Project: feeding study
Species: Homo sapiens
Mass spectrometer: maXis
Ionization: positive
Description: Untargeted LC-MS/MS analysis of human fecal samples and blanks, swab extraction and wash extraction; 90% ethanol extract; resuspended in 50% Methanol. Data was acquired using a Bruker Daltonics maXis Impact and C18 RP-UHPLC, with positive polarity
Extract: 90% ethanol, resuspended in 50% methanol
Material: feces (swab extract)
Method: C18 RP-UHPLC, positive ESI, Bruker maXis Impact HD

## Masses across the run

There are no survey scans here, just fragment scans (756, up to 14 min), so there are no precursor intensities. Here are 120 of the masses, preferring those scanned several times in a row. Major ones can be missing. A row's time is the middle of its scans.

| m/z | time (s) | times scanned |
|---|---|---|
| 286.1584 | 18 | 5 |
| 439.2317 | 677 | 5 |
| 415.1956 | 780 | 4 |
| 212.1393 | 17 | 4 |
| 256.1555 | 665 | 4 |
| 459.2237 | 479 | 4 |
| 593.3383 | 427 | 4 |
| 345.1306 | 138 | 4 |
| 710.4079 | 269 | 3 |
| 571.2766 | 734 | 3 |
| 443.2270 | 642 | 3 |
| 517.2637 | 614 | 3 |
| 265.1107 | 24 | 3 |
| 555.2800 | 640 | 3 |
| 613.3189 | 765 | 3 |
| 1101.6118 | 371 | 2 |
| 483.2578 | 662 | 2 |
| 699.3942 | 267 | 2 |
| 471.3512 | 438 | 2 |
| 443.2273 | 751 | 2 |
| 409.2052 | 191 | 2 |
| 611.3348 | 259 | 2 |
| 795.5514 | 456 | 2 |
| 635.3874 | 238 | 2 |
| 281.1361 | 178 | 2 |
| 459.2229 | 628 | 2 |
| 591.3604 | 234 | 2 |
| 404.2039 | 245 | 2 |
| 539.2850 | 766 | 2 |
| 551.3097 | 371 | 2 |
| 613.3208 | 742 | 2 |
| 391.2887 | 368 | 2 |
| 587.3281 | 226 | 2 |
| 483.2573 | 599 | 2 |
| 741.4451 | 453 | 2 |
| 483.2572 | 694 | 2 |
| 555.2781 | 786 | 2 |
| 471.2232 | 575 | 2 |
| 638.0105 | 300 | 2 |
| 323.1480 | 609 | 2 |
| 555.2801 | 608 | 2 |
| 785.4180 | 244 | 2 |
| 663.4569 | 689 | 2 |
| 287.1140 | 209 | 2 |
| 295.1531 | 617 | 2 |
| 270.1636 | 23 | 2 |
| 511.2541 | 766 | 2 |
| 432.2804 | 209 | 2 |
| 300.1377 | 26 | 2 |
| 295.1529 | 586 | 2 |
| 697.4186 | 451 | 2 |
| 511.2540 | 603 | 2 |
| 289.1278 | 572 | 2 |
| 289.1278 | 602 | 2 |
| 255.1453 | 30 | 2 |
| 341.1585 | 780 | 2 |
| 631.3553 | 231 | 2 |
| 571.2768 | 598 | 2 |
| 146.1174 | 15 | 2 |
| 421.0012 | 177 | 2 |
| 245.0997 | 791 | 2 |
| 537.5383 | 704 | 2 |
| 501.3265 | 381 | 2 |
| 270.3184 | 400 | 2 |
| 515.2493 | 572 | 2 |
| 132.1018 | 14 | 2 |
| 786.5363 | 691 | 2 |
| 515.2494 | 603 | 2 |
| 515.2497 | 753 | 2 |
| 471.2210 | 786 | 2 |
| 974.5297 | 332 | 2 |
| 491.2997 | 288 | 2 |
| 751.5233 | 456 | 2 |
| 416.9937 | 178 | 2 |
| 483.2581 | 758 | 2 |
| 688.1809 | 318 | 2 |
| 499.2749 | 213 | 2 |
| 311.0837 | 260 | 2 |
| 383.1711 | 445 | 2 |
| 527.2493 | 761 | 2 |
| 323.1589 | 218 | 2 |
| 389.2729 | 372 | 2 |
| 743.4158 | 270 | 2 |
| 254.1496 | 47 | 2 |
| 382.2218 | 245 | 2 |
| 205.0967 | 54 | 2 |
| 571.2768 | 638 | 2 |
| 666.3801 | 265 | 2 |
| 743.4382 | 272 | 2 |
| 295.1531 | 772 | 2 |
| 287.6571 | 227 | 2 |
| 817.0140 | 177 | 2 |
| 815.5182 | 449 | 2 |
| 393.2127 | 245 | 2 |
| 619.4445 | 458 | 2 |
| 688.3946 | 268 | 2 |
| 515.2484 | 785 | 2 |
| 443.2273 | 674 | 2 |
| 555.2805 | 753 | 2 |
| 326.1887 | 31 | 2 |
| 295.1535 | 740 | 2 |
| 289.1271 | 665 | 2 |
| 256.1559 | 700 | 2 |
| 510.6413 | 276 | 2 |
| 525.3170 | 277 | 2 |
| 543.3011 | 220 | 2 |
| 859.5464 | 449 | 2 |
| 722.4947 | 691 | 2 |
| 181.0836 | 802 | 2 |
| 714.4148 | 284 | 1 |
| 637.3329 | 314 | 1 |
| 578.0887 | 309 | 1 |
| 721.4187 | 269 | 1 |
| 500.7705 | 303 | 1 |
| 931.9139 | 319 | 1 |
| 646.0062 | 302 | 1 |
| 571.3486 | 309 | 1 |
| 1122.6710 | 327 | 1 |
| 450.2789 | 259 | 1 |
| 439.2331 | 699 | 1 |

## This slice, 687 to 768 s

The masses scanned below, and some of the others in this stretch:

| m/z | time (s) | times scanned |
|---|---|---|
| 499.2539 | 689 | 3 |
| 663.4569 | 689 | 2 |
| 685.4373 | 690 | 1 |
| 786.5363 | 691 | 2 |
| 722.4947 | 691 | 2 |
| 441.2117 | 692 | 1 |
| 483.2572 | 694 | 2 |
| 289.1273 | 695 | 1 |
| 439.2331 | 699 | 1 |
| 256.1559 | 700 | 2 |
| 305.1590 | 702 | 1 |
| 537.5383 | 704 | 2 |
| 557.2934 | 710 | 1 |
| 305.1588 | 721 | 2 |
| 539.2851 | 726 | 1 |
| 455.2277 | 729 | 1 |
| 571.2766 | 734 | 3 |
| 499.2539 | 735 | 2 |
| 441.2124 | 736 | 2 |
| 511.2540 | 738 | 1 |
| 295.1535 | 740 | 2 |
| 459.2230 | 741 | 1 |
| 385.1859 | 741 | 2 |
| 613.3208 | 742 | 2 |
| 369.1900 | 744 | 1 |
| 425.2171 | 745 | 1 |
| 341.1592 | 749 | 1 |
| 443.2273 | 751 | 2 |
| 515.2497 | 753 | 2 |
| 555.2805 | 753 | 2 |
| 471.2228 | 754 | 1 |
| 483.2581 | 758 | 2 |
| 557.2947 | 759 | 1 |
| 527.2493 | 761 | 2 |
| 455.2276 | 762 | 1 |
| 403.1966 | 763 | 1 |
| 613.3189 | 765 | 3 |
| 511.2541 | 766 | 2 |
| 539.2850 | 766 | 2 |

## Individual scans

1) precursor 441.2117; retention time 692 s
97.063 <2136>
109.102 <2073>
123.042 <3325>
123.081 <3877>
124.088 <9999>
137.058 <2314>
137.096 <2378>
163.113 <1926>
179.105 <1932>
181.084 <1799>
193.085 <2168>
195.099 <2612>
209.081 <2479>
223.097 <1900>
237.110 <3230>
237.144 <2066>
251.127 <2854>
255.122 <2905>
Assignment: Small ions: 109.102 C8H13+. Formula: undetermined. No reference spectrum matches.

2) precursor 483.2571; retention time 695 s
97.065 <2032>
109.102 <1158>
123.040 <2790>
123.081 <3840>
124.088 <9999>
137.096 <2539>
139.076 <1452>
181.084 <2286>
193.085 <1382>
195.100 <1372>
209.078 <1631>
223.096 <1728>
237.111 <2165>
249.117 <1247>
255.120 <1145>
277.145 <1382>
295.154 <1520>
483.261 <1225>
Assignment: Small ions: 109.102 C8H13+. Formula: undetermined. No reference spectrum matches.

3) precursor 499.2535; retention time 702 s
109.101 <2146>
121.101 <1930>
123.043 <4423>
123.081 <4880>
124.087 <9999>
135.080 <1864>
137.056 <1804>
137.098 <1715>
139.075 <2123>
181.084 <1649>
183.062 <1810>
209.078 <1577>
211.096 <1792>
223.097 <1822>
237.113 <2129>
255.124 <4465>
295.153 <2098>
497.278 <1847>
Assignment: Best ion formula, uncertain: C23H40NaO10+.
Assigned peaks:
109.101 C8H13+
121.101 C9H13+
123.081 C8H11O+
135.080 C9H11O+
137.056 C6H10NaO2+
137.098 C9H13O+
139.075 C8H11O2+
183.062 C7H12NaO4+
209.078 C9H14NaO4+
223.097 C12H15O4+
237.113 C13H17O4+
255.124 C13H19O5+

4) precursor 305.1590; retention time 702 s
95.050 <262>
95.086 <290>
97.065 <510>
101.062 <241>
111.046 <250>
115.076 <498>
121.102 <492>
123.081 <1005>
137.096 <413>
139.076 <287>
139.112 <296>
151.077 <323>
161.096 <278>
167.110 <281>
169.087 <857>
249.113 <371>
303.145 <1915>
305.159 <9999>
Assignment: Candidate ion formulas, none certain: C14H25O7+, score 0.75. If right, neutral C14H24O7, [M+H]+. Assuming C14H25O7+: peaks explained: 169.087 C9H13O3+, 161.096 C11H13O+, 151.077 C9H11O2+, 139.112 C9H15O+, 139.076 C8H11O2+, 137.096 C9H13O+, 123.081 C8H11O+, 121.102 C9H13+, 115.076 C6H11O2+, 97.065 C6H9O+, 95.086 C7H11+, 95.050 C6H7O+. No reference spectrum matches.

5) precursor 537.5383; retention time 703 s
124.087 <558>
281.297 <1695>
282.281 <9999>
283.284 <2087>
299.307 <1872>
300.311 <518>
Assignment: Tentatively N-[2-(hexadecanoylamino)ethyl]hexadecanamide, CCCCCCCCCCCCCCCC(=O)NCCNC(=O)CCCCCCCCCCCCCCC or a related isomer (C34H68N2O2, [M+H]+).
Assigned peaks:
281.297 C18H37N2+
282.281 C18H36NO+
299.307 C18H39N2O+

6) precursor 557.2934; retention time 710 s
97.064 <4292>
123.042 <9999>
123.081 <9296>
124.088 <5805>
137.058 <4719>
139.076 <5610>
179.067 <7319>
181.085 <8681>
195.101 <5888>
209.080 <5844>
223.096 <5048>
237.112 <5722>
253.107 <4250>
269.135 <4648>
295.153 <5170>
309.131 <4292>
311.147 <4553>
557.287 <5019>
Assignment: Candidate ion formulas, none certain: C26H46NaO11+, score 0.13. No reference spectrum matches.

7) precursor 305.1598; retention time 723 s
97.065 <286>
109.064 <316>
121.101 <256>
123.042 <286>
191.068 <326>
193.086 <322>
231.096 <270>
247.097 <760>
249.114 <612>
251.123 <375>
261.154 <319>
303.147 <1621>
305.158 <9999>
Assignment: Small ions: 121.101 C9H13+. Candidate ion formulas, none certain: C15H21N4O3+, score 0.19. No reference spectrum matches.

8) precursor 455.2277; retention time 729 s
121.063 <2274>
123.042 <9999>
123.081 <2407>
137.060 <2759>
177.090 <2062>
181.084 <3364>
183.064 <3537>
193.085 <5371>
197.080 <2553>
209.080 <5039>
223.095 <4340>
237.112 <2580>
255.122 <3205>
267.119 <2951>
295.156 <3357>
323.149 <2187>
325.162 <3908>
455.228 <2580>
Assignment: Best ion formula, uncertain: C23H35O9+.
Assigned peaks:
123.042 C7H7O2+
123.081 C8H11O+
137.060 C8H9O2+
177.090 C11H13O2+
181.084 C10H13O3+
183.064 C9H11O4+
193.085 C11H13O3+
197.080 C10H13O4+
209.080 C11H13O4+
223.095 C12H15O4+
237.112 C13H17O4+
255.122 C13H19O5+
295.156 C16H23O5+
323.149 C17H23O6+
325.162 C17H25O6+
455.228 precursor

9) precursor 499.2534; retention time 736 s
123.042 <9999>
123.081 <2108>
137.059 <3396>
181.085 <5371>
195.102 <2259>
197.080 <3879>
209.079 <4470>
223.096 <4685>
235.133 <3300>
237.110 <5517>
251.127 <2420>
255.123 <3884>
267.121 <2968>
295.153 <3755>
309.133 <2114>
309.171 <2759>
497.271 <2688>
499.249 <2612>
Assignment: Candidate ion formulas, none certain: C25H39O10+, score 0.17. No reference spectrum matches.

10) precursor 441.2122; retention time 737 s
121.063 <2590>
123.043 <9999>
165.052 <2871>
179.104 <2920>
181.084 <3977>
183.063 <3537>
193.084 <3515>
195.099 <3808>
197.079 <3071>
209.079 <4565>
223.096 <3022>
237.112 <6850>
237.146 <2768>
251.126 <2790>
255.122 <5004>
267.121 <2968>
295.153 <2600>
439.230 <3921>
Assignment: Precursor loses C6H10O4 to 295.153. Formula: undetermined. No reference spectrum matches.

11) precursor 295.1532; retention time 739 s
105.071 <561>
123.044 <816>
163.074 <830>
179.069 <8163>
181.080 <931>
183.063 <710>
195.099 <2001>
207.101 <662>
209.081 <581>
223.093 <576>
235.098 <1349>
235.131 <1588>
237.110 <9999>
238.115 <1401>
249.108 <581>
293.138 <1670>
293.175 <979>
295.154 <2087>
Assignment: Best ion formula, uncertain: C14H24NaO5+.
Assigned peaks:
105.071 C8H9+
123.044 C7H7O2+
163.074 C8H12NaO2+
179.069 C8H12NaO3+
195.099 C9H16NaO3+
223.093 C10H16NaO4+ loss of C4H8O
235.131 C12H20NaO3+ loss of C2H4O2
249.108 C12H18NaO4+ loss of C2H6O
295.154 precursor
Candidates for C14H24O5 [M+Na]+, with the chance of each:
1,2-bis[(4S)-2,2-dimethyl-1,3-dioxolan-4-yl]but-3-en-2-ol, C=CC(O)(CC1COC(C)(C)O1)C1COC(C)(C)O1: 0.16
not listed: 0.84

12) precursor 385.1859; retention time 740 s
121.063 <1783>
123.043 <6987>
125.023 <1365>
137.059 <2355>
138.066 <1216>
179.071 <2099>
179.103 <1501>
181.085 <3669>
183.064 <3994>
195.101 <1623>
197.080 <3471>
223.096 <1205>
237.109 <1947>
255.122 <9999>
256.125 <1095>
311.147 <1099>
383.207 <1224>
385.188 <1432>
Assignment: Best ion formula, uncertain: C17H30NaO8+.
Assigned peaks:
125.023 C6H5O3+
179.071 C10H11O3+
179.103 C9H16NaO2+
195.101 C11H15O3+
223.096 C10H16NaO4+
237.109 C11H18NaO4+

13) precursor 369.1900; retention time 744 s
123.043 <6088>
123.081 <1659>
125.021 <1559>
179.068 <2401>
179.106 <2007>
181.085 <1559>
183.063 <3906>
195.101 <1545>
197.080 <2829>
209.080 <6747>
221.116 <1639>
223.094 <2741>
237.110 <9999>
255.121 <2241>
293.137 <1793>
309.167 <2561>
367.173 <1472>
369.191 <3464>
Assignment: Precursor loses C2H4O2 to 309.167. Formula: undetermined. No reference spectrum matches. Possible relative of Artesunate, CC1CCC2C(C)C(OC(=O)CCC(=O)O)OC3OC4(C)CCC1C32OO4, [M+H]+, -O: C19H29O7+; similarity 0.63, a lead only.

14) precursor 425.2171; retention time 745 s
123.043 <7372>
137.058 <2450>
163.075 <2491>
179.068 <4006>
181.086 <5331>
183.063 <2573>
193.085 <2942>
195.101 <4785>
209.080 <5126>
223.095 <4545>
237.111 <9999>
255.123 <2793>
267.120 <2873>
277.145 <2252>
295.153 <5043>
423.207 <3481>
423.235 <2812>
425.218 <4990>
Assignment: C20H34NaO8+; most likely C20H34O8 as [M+Na]+. No structure assigned. A better scan would help confirm this.
Assigned peaks:
137.058 C6H10NaO2+
163.075 C10H11O2+
179.068 C8H12NaO3+
181.086 C10H13O3+
255.123 C13H19O5+
425.218 precursor

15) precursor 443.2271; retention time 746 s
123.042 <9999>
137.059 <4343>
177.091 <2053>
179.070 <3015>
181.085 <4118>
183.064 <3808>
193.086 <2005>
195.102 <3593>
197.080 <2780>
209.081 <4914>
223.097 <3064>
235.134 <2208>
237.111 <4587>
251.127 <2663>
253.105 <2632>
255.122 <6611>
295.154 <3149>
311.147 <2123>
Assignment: Best ion formula, uncertain: C20H36NaO9+. A better scan would help confirm this.
Assigned peaks:
123.042 C5H8NaO2+
177.091 C11H13O2+
179.070 C10H11O3+
181.085 C10H13O3+
193.086 C11H13O3+
195.102 C11H15O3+
223.097 C12H15O4+
235.134 C14H19O3+
251.127 C12H20NaO4+
253.105 C11H18NaO5+
295.154 C14H24NaO5+
311.147 C14H24NaO6+

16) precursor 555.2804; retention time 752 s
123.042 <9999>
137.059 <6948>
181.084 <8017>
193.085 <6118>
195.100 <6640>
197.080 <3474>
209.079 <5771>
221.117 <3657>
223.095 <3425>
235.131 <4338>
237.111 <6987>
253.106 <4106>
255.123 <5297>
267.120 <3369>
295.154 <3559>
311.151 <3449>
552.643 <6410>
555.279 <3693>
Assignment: Candidate ion formulas, none certain: C28H43O11+, score 0.13. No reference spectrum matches.

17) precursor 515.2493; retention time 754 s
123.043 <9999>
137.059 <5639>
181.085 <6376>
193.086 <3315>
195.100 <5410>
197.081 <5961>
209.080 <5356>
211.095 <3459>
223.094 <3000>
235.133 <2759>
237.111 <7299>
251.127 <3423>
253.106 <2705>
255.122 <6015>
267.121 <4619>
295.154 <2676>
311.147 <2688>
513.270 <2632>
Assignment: Candidate ion formulas, none certain: C25H39O11+, score 0.22. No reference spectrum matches.

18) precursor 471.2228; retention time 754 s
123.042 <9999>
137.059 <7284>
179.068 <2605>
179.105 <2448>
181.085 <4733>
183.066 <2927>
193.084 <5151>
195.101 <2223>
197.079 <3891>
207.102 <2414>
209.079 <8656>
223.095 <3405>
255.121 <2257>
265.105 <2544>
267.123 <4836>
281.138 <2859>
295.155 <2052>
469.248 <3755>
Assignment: Formula: undetermined. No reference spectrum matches.

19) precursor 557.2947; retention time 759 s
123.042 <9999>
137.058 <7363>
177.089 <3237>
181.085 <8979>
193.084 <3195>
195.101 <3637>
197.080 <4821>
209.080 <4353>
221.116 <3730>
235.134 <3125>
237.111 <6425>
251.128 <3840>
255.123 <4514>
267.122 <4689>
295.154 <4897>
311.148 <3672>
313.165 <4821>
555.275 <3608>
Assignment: Candidate ion formulas, none certain: C26H46NaO11+, score 0.12. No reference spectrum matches.

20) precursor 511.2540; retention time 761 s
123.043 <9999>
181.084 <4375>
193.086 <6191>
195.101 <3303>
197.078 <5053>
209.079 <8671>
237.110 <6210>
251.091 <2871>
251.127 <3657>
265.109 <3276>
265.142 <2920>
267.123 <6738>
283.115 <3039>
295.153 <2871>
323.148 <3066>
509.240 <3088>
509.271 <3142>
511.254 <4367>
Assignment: Candidate ion formulas, none certain: C26H39O10+, score 0.35. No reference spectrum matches.

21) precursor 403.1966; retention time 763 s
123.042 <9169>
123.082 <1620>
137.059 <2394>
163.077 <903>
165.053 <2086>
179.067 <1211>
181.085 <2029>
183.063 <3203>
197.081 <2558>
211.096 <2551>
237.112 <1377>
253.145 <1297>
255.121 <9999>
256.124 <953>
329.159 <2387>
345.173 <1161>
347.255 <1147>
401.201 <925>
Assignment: Small ions: 123.082 C8H11O+. Candidate ion formulas, none certain: C20H27N4O5+, score 0.15. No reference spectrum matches.

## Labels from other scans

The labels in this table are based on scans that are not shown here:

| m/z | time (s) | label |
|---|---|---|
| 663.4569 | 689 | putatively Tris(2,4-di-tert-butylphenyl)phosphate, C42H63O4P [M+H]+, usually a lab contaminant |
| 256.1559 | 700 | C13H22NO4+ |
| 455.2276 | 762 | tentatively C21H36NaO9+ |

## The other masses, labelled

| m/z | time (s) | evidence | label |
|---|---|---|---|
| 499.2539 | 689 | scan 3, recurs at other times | tentatively C23H40NaO10+ (perhaps background, or a peak's tail) |
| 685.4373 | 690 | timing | probably [M+Na]+ of the molecule that gives 663.4569 (putatively Tris(2,4-di-tert-butylphenyl)phosphate), usually a lab contaminant |
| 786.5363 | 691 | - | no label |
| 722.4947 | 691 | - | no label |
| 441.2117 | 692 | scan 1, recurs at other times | no label (perhaps background, or a peak's tail) |
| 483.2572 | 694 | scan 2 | no label |
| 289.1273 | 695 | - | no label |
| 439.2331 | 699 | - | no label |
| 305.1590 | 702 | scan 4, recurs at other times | no label (perhaps background, or a peak's tail) |
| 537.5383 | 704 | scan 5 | tentatively N-[2-(hexadecanoylamino)ethyl]hexadecanamide or an isomer, C34H68N2O2 [M+H]+, usually a lab contaminant |
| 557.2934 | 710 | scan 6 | no label |
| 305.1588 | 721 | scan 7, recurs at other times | no label (perhaps background, or a peak's tail) |
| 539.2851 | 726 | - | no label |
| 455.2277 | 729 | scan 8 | tentatively C23H35O9+ |
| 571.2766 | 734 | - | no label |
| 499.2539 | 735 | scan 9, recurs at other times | no label (perhaps background, or a peak's tail) |
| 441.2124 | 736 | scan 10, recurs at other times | no label (perhaps background, or a peak's tail) |
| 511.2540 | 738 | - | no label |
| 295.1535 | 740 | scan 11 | tentatively C14H24NaO5+ |
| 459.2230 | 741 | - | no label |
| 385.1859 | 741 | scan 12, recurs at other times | tentatively C17H30NaO8+ (perhaps background, or a peak's tail) |
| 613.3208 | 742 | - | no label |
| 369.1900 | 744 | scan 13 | no label |
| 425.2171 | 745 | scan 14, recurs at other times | probably C20H34O8 [M+Na]+ (perhaps background, or a peak's tail) |
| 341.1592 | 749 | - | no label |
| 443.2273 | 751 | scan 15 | tentatively C20H36NaO9+ |
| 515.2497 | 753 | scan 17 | no label |
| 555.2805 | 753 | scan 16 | no label |
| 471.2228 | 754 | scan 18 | no label |
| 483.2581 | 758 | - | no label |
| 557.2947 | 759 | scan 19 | no label |
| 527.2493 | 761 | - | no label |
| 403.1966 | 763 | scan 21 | no label |
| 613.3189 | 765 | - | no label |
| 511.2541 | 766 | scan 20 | no label |
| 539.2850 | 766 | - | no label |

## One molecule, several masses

- At 689 s, 2 masses probably come from one molecule, putatively Tris(2,4-di-tert-butylphenyl)phosphate (C42H63O4P), usually a lab contaminant: 663.4569 [M+H]+ and 685.4373 [M+Na]+.